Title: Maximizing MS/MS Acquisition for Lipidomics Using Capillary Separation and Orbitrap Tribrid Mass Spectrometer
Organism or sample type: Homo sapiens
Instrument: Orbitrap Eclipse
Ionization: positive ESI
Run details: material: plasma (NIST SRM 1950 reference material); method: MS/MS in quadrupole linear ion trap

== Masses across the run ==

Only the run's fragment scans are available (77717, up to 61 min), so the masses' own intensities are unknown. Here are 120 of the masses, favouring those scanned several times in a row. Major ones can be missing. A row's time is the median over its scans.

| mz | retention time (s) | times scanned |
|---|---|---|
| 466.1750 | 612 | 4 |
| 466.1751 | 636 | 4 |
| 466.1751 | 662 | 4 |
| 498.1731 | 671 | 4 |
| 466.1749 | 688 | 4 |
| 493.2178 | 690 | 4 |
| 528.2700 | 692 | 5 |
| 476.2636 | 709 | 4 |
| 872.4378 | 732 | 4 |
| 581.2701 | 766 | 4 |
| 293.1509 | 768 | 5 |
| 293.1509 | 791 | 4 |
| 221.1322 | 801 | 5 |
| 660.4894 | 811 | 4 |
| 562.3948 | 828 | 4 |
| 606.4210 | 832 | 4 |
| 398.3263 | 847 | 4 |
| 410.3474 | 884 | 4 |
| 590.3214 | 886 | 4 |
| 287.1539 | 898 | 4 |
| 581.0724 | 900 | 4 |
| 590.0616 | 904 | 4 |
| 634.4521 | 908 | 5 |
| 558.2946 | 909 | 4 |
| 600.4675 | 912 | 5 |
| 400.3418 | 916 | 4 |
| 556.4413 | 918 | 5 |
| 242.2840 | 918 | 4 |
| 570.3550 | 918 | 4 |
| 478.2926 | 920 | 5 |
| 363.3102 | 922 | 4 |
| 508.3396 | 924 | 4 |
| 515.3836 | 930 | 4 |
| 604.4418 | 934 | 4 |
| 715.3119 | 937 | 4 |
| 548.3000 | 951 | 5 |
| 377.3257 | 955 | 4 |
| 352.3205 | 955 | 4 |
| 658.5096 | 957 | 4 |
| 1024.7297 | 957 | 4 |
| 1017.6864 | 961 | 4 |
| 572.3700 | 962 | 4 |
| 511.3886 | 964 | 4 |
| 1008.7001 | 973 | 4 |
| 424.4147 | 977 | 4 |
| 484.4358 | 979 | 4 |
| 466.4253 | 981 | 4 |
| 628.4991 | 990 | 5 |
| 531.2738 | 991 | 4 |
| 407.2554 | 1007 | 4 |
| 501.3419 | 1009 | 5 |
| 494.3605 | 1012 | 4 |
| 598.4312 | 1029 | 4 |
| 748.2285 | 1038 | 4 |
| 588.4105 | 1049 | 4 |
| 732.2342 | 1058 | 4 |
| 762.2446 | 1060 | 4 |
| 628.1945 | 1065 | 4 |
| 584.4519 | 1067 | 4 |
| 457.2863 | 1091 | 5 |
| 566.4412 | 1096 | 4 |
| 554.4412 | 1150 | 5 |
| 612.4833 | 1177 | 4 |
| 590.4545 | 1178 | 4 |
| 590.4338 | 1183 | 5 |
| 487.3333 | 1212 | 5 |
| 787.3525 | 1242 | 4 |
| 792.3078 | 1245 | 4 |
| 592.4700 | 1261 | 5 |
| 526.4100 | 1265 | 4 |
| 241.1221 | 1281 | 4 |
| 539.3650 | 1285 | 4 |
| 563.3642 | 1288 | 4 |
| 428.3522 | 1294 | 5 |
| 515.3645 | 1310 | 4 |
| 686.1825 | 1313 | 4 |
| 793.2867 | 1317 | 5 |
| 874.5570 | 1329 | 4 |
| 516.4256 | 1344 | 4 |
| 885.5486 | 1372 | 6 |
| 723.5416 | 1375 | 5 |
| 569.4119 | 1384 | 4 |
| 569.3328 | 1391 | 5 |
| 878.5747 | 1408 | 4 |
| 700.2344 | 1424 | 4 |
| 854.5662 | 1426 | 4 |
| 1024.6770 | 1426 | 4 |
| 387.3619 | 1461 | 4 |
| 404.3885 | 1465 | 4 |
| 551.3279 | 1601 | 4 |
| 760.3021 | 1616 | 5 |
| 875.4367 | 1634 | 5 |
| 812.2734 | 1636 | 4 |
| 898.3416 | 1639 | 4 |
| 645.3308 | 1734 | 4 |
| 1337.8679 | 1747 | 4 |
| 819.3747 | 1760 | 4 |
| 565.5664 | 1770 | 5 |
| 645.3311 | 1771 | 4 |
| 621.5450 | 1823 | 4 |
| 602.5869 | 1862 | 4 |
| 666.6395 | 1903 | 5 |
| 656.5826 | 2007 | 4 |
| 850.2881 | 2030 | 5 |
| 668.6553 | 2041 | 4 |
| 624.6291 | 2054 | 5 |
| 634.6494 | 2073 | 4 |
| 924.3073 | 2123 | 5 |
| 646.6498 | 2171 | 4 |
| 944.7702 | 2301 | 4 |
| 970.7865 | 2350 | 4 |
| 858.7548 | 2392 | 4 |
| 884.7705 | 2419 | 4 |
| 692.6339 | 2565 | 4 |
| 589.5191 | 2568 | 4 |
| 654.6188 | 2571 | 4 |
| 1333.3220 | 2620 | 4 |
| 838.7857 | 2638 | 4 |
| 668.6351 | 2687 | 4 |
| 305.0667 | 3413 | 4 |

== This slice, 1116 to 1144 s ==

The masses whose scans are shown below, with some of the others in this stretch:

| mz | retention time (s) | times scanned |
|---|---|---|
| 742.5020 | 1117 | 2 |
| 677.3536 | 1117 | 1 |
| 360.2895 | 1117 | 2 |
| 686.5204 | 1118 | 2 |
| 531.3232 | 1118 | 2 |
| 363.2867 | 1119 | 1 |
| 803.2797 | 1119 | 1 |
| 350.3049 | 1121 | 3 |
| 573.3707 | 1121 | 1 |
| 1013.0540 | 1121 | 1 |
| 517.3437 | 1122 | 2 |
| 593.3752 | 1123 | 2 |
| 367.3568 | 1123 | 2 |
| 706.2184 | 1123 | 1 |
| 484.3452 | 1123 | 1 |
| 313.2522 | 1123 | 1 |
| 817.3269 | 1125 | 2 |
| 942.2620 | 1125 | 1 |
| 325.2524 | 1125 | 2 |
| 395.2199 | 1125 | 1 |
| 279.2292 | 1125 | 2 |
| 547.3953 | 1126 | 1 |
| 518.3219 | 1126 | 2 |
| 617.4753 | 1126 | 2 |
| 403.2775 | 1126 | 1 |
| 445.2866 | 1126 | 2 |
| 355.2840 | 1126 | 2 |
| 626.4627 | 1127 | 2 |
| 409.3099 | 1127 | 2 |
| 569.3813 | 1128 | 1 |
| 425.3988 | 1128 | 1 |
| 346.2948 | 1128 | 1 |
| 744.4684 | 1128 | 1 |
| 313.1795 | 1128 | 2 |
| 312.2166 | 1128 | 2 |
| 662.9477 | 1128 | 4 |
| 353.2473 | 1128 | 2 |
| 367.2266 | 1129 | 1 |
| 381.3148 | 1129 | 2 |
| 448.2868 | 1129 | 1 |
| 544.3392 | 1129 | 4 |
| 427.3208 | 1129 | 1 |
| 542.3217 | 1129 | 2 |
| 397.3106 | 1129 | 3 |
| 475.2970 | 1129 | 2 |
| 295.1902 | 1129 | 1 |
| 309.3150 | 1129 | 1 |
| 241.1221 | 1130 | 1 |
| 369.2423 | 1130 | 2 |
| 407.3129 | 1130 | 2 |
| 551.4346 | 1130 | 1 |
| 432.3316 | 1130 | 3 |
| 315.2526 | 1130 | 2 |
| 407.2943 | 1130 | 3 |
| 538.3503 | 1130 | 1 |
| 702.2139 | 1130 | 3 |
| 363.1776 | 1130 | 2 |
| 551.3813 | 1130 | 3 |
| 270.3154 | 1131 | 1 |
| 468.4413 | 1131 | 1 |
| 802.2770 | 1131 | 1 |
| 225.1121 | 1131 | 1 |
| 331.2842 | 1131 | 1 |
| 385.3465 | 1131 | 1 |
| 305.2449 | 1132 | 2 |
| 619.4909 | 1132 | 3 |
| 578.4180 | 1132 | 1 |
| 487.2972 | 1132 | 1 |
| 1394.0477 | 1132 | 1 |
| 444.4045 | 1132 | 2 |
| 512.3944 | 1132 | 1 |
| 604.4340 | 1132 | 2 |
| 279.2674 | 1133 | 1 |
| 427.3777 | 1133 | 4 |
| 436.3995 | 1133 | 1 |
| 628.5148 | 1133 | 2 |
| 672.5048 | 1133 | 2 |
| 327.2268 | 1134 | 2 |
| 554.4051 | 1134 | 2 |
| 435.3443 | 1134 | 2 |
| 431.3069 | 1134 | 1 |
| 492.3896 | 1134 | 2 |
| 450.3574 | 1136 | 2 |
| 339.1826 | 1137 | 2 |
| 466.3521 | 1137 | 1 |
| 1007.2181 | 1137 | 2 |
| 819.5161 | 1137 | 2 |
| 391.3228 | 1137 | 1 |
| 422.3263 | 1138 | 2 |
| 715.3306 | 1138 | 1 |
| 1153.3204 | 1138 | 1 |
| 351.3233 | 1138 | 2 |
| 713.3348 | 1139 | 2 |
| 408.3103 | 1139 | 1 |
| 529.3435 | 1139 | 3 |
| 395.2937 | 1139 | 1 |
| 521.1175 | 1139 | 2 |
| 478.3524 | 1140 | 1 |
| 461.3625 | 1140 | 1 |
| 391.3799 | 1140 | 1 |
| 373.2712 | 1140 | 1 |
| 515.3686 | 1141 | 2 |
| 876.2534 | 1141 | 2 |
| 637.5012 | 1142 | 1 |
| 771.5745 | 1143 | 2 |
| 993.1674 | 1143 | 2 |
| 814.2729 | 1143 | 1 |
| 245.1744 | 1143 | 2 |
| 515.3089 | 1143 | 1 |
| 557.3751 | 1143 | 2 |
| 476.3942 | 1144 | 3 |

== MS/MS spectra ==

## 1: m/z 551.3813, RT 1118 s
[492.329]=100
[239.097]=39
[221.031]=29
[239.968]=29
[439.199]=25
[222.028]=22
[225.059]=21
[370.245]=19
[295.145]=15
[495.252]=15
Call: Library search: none. Tentative formulas, best first: C27H56N2O7P+, score 0.09.

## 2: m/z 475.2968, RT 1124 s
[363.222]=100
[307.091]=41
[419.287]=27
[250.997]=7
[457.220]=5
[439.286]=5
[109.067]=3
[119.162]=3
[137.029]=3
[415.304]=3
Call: C28H44O4P+; most likely C28H43O4P as [M+H]+. No structure assigned. Likely class: Organic phosphoric acids and derivatives. This scan alone may not settle the call.
Candidates for C28H43O4P [M+H]+, with the chance of each: bis(2,4-ditert-butylphenyl) hydrogen phosphate, CC(C)(C)c1ccc(OP(=O)(O)Oc2ccc(C(C)(C)C)cc2C(C)(C)C)c(C(C)(C)C)c1, p=0.47 | other, p=0.53

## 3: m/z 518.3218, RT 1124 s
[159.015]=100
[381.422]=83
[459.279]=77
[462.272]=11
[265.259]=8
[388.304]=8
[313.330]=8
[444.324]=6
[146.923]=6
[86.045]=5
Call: Best ion formula, uncertain: C24H50NNaO7P+. Much of the strong signal is not assigned to this ion.

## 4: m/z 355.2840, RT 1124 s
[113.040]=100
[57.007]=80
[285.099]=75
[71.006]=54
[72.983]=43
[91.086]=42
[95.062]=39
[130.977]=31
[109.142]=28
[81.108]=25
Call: The ion is C21H39O4+. This scan alone may not settle the call. Much of the strong signal is not assigned to this ion.

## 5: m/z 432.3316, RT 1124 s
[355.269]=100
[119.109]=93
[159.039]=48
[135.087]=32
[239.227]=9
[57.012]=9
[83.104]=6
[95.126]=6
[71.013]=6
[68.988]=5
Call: The ion is C23H46NO6+. This scan alone may not settle the call. Much of the strong signal is not assigned to this ion.

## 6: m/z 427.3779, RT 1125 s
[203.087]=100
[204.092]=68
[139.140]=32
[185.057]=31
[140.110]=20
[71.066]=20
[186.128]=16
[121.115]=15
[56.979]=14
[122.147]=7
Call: The ion is C26H51O4+. This scan alone may not settle the call.

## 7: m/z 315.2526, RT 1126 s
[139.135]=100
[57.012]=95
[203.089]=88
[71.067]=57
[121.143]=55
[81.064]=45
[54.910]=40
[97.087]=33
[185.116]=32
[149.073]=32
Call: Best ion formula, uncertain: C18H35O4+. This scan alone may not settle the call. Much of the strong signal is not assigned to this ion.

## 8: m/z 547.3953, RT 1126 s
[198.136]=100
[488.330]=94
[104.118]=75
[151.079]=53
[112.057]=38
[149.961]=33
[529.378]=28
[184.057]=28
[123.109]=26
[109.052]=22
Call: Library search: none. No confident formula.

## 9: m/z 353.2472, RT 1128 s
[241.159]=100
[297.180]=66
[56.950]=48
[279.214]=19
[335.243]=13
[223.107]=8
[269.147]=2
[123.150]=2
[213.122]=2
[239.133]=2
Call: The ion is C24H33O2+. This scan alone may not settle the call. Much of the strong signal is not assigned to this ion.

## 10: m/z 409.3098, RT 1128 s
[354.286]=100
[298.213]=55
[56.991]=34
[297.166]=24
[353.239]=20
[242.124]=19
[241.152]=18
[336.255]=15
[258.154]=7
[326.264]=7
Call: The ion is C28H41O2+. This scan alone may not settle the call. Much of the strong signal is not assigned to this ion.

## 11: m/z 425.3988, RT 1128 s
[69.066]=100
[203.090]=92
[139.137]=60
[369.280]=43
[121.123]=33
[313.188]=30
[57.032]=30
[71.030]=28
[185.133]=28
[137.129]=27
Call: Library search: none. No confident formula.

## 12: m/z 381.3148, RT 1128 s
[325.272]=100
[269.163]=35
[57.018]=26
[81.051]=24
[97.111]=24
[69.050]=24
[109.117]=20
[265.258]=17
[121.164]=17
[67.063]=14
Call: Best ion formula, uncertain: C27H41O+. This scan alone may not settle the call. Much of the strong signal is not assigned to this ion.

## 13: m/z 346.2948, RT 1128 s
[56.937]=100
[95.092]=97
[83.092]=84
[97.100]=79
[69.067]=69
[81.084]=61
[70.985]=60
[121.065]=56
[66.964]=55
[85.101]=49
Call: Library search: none. No confident formula.

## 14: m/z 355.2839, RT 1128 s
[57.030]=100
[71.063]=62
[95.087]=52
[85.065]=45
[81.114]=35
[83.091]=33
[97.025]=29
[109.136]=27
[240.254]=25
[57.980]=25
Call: Best ion formula, uncertain: C21H39O4+. Much of the strong signal is not assigned to this ion.

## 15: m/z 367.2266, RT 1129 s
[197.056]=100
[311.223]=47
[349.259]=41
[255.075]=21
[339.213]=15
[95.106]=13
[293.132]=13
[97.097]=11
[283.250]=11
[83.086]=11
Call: Best ion formula, uncertain: C24H31O3+. Much of the strong signal is not assigned to this ion.

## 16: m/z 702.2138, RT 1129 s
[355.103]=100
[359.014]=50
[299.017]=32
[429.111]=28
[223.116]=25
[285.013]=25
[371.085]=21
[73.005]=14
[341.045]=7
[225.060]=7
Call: Likely siloxane background ion. This scan alone may not settle the call.

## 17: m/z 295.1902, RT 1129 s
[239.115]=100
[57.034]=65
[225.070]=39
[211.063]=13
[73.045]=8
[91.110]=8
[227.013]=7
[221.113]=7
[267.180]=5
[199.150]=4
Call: Best ion formula, uncertain: C17H27O4+.

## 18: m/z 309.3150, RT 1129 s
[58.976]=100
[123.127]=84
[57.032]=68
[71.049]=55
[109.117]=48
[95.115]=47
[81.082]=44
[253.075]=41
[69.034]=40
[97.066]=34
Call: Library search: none. No confident formula.

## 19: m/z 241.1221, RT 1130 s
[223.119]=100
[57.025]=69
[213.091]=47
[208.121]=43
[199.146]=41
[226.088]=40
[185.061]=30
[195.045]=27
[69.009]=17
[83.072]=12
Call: Best ion formula, uncertain: C16H17O2+. May be an in-source fragment. Much of the strong signal is not assigned to this ion.

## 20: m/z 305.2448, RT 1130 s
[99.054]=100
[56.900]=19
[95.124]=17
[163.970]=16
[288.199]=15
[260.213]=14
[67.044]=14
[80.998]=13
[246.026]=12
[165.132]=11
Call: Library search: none. No confident formula.

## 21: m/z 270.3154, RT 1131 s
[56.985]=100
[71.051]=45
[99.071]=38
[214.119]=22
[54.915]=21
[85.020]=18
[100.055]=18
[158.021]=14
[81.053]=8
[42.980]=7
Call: Best ion formula, uncertain: C18H40N+. Much of the strong signal is not assigned to this ion.

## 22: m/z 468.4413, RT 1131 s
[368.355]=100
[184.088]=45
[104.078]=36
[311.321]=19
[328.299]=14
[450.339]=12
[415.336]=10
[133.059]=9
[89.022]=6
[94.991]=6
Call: Best ion formula, uncertain: C29H58NO3+.

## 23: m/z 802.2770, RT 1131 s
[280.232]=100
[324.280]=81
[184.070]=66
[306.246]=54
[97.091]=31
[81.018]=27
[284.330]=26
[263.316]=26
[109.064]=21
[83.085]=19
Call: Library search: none. No confident formula.

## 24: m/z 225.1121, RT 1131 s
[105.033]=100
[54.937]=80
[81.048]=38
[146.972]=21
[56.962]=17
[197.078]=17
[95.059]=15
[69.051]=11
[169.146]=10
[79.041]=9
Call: C12H17O4+; most likely C12H16O4 as [M+H]+. No structure assigned.

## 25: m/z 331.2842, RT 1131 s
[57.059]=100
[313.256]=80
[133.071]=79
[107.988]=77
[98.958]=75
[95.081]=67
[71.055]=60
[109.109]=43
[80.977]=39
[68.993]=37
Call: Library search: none. No confident formula.

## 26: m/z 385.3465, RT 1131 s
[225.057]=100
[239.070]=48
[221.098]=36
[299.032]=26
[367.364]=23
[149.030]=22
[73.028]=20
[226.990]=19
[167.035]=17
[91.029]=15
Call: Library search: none. No confident formula.

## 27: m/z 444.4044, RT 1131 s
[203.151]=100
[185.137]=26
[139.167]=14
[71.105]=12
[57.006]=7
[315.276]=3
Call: Best ion formula, uncertain: C26H54NO4+.

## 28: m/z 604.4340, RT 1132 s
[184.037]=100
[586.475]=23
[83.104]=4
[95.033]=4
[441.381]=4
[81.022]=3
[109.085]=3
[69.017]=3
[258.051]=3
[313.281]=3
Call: Tentatively the lipid LPC 24:2 (C32H62NO7P, [M+H]+). This scan alone may not settle the call.
Peak formulas, by exact mass: 95.033: C2H7O4+ | 184.037: C4H11NO5P+

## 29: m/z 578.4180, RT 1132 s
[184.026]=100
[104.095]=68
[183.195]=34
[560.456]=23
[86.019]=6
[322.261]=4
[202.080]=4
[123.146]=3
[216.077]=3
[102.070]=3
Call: Best ion formula, uncertain: C30H61NO7P+. This scan alone may not settle the call. Much of the strong signal is not assigned to this ion.

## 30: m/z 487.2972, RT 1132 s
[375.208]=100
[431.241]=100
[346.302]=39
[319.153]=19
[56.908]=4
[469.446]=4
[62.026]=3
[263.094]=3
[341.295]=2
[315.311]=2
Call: Best ion formula, uncertain: C29H44O4P+.

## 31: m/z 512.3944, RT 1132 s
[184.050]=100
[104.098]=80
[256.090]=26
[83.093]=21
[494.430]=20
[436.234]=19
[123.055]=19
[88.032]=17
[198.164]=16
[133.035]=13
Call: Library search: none. No confident formula.

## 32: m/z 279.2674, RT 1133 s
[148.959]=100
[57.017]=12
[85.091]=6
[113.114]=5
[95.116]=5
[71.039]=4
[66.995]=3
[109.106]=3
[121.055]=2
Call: Best ion formula, uncertain: C19H35O+. This ion alone may not settle the call. Much of the strong signal is not assigned to this ion.

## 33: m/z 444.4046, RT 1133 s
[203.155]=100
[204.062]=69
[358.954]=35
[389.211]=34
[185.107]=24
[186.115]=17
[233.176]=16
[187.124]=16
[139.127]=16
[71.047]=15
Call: Best ion formula, uncertain: C26H54NO4+. Much of the strong signal is not assigned to this ion.

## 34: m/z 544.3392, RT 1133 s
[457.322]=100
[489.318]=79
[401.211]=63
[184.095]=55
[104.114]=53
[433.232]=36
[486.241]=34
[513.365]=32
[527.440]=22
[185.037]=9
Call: The ion is C28H51NO7P+. This scan alone may not settle the call.

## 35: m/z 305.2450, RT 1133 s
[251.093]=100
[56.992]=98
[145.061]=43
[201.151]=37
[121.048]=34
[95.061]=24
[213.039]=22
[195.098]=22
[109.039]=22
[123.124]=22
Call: Best ion formula, uncertain: C18H34NaO2+. This ion alone may not settle the call. Much of the strong signal is not assigned to this ion.

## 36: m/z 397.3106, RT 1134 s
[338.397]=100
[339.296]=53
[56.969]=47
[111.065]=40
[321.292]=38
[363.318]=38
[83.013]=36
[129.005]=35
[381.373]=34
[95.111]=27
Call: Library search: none. No confident formula.

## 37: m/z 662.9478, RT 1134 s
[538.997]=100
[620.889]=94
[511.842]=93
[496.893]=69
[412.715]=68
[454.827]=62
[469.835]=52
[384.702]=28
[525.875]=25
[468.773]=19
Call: Likely inorganic or metal-containing ion.

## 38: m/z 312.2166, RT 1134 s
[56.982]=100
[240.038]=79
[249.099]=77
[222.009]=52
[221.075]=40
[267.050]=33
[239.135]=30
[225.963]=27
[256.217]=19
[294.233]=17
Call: Best ion formula, uncertain: C17H30NO4+. This scan alone may not settle the call. Much of the strong signal is not assigned to this ion.

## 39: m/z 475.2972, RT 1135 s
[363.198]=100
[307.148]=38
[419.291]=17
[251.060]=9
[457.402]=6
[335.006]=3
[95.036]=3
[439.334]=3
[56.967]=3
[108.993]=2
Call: The ion is C28H44O4P+. This scan alone may not settle the call. Much of the strong signal is not assigned to this ion.

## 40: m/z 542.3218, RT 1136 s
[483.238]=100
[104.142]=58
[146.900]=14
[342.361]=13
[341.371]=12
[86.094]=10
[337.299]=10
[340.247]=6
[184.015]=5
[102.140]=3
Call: Best ion formula, uncertain: C26H50NNaO7P+.

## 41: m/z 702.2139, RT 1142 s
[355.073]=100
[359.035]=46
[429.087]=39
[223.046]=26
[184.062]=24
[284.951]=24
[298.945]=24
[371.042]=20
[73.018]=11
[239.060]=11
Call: Likely siloxane background ion. This scan alone may not settle the call.

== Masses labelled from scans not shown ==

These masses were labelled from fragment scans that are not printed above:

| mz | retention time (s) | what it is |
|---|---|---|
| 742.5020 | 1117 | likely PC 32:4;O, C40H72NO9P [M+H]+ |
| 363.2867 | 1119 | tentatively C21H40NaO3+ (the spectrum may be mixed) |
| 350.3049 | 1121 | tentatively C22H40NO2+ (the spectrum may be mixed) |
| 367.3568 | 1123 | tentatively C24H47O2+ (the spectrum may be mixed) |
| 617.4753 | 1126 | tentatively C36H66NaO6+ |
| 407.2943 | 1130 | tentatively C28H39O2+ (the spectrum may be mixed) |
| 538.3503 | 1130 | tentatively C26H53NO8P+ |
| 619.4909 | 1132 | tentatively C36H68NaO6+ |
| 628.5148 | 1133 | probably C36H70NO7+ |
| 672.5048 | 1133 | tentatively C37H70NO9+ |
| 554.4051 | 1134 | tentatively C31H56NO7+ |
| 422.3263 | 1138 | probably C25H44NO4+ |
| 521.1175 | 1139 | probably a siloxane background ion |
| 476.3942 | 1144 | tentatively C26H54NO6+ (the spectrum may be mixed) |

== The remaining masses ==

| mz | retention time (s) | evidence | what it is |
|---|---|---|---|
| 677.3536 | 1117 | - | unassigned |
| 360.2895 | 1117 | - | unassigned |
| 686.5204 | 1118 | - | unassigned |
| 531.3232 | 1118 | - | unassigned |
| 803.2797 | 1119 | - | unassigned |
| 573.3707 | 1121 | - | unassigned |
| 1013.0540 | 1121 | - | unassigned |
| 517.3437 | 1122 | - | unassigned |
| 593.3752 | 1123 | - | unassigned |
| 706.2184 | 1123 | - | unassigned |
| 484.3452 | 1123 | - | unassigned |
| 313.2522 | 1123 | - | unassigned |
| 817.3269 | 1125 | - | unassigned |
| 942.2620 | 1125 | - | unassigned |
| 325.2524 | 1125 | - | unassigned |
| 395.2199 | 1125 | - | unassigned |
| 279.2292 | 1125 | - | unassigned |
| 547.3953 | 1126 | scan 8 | unassigned |
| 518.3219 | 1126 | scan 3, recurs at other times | tentatively C24H50NNaO7P+ (the spectrum may be mixed) (perhaps background, or a peak's tail) |
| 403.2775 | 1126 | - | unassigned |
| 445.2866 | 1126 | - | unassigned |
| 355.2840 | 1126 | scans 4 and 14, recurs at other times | probably C21H39O4+ (the spectrum may be mixed) (perhaps background, or a peak's tail) |
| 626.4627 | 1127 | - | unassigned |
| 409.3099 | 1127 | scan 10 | probably C28H41O2+ (the spectrum may be mixed) |
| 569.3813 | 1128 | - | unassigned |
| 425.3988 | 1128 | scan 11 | unassigned |
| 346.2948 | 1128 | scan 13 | unassigned |
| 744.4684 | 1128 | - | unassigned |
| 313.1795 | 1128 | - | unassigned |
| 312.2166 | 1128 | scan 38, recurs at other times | tentatively C17H30NO4+ (the spectrum may be mixed) (perhaps background, or a peak's tail) |
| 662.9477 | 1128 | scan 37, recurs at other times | probably an inorganic or metal-containing ion (perhaps background, or a peak's tail) |
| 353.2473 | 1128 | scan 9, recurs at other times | probably C24H33O2+ (the spectrum may be mixed) (perhaps background, or a peak's tail) |
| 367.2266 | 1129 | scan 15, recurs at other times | tentatively C24H31O3+ (the spectrum may be mixed) (perhaps background, or a peak's tail) |
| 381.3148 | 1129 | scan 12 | tentatively C27H41O+ (the spectrum may be mixed) |
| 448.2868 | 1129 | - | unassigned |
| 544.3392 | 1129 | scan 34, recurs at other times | probably C28H51NO7P+ (perhaps background, or a peak's tail) |
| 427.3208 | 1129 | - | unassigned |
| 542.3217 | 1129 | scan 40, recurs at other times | tentatively C26H50NNaO7P+ (perhaps background, or a peak's tail) |
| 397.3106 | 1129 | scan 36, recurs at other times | unassigned (perhaps background, or a peak's tail) |
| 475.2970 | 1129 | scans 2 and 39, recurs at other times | probably C28H43O4P [M+H]+ (perhaps background, or a peak's tail) |
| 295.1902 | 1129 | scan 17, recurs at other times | tentatively C17H27O4+ (perhaps background, or a peak's tail) |
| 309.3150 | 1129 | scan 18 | unassigned |
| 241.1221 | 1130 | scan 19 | tentatively C16H17O2+ (the spectrum may be mixed) |
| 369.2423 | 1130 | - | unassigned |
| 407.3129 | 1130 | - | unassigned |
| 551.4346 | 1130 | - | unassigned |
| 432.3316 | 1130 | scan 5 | probably C23H46NO6+ (the spectrum may be mixed) |
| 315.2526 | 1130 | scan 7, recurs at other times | tentatively C18H35O4+ (the spectrum may be mixed) (perhaps background, or a peak's tail) |
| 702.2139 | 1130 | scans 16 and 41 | probably a siloxane background ion |
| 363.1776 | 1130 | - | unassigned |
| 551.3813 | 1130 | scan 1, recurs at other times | unassigned (perhaps background, or a peak's tail) |
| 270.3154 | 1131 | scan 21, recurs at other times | tentatively C18H40N+ (the spectrum may be mixed) (perhaps background, or a peak's tail) |
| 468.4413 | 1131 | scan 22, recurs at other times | tentatively C29H58NO3+ (perhaps background, or a peak's tail) |
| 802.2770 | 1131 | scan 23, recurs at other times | unassigned (perhaps background, or a peak's tail) |
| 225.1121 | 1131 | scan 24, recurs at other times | probably C12H16O4 [M+H]+ (perhaps background, or a peak's tail) |
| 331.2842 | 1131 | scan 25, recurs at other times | unassigned (perhaps background, or a peak's tail) |
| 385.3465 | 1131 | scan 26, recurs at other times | unassigned (perhaps background, or a peak's tail) |
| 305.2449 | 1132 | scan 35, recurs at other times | tentatively C18H34NaO2+ (the spectrum may be mixed) (perhaps background, or a peak's tail) |
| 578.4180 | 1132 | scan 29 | tentatively C30H61NO7P+ (the spectrum may be mixed) |
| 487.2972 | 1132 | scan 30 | tentatively C29H44O4P+ |
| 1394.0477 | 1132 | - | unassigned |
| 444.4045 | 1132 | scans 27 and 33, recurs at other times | tentatively C26H54NO4+ (perhaps background, or a peak's tail) |
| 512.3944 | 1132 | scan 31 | unassigned |
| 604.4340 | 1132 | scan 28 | tentatively LPC 24:2, C32H62NO7P [M+H]+ |
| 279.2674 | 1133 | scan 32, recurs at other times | tentatively C19H35O+ (the spectrum may be mixed) (perhaps background, or a peak's tail) |
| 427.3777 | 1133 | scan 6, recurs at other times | probably C26H51O4+ (perhaps background, or a peak's tail) |
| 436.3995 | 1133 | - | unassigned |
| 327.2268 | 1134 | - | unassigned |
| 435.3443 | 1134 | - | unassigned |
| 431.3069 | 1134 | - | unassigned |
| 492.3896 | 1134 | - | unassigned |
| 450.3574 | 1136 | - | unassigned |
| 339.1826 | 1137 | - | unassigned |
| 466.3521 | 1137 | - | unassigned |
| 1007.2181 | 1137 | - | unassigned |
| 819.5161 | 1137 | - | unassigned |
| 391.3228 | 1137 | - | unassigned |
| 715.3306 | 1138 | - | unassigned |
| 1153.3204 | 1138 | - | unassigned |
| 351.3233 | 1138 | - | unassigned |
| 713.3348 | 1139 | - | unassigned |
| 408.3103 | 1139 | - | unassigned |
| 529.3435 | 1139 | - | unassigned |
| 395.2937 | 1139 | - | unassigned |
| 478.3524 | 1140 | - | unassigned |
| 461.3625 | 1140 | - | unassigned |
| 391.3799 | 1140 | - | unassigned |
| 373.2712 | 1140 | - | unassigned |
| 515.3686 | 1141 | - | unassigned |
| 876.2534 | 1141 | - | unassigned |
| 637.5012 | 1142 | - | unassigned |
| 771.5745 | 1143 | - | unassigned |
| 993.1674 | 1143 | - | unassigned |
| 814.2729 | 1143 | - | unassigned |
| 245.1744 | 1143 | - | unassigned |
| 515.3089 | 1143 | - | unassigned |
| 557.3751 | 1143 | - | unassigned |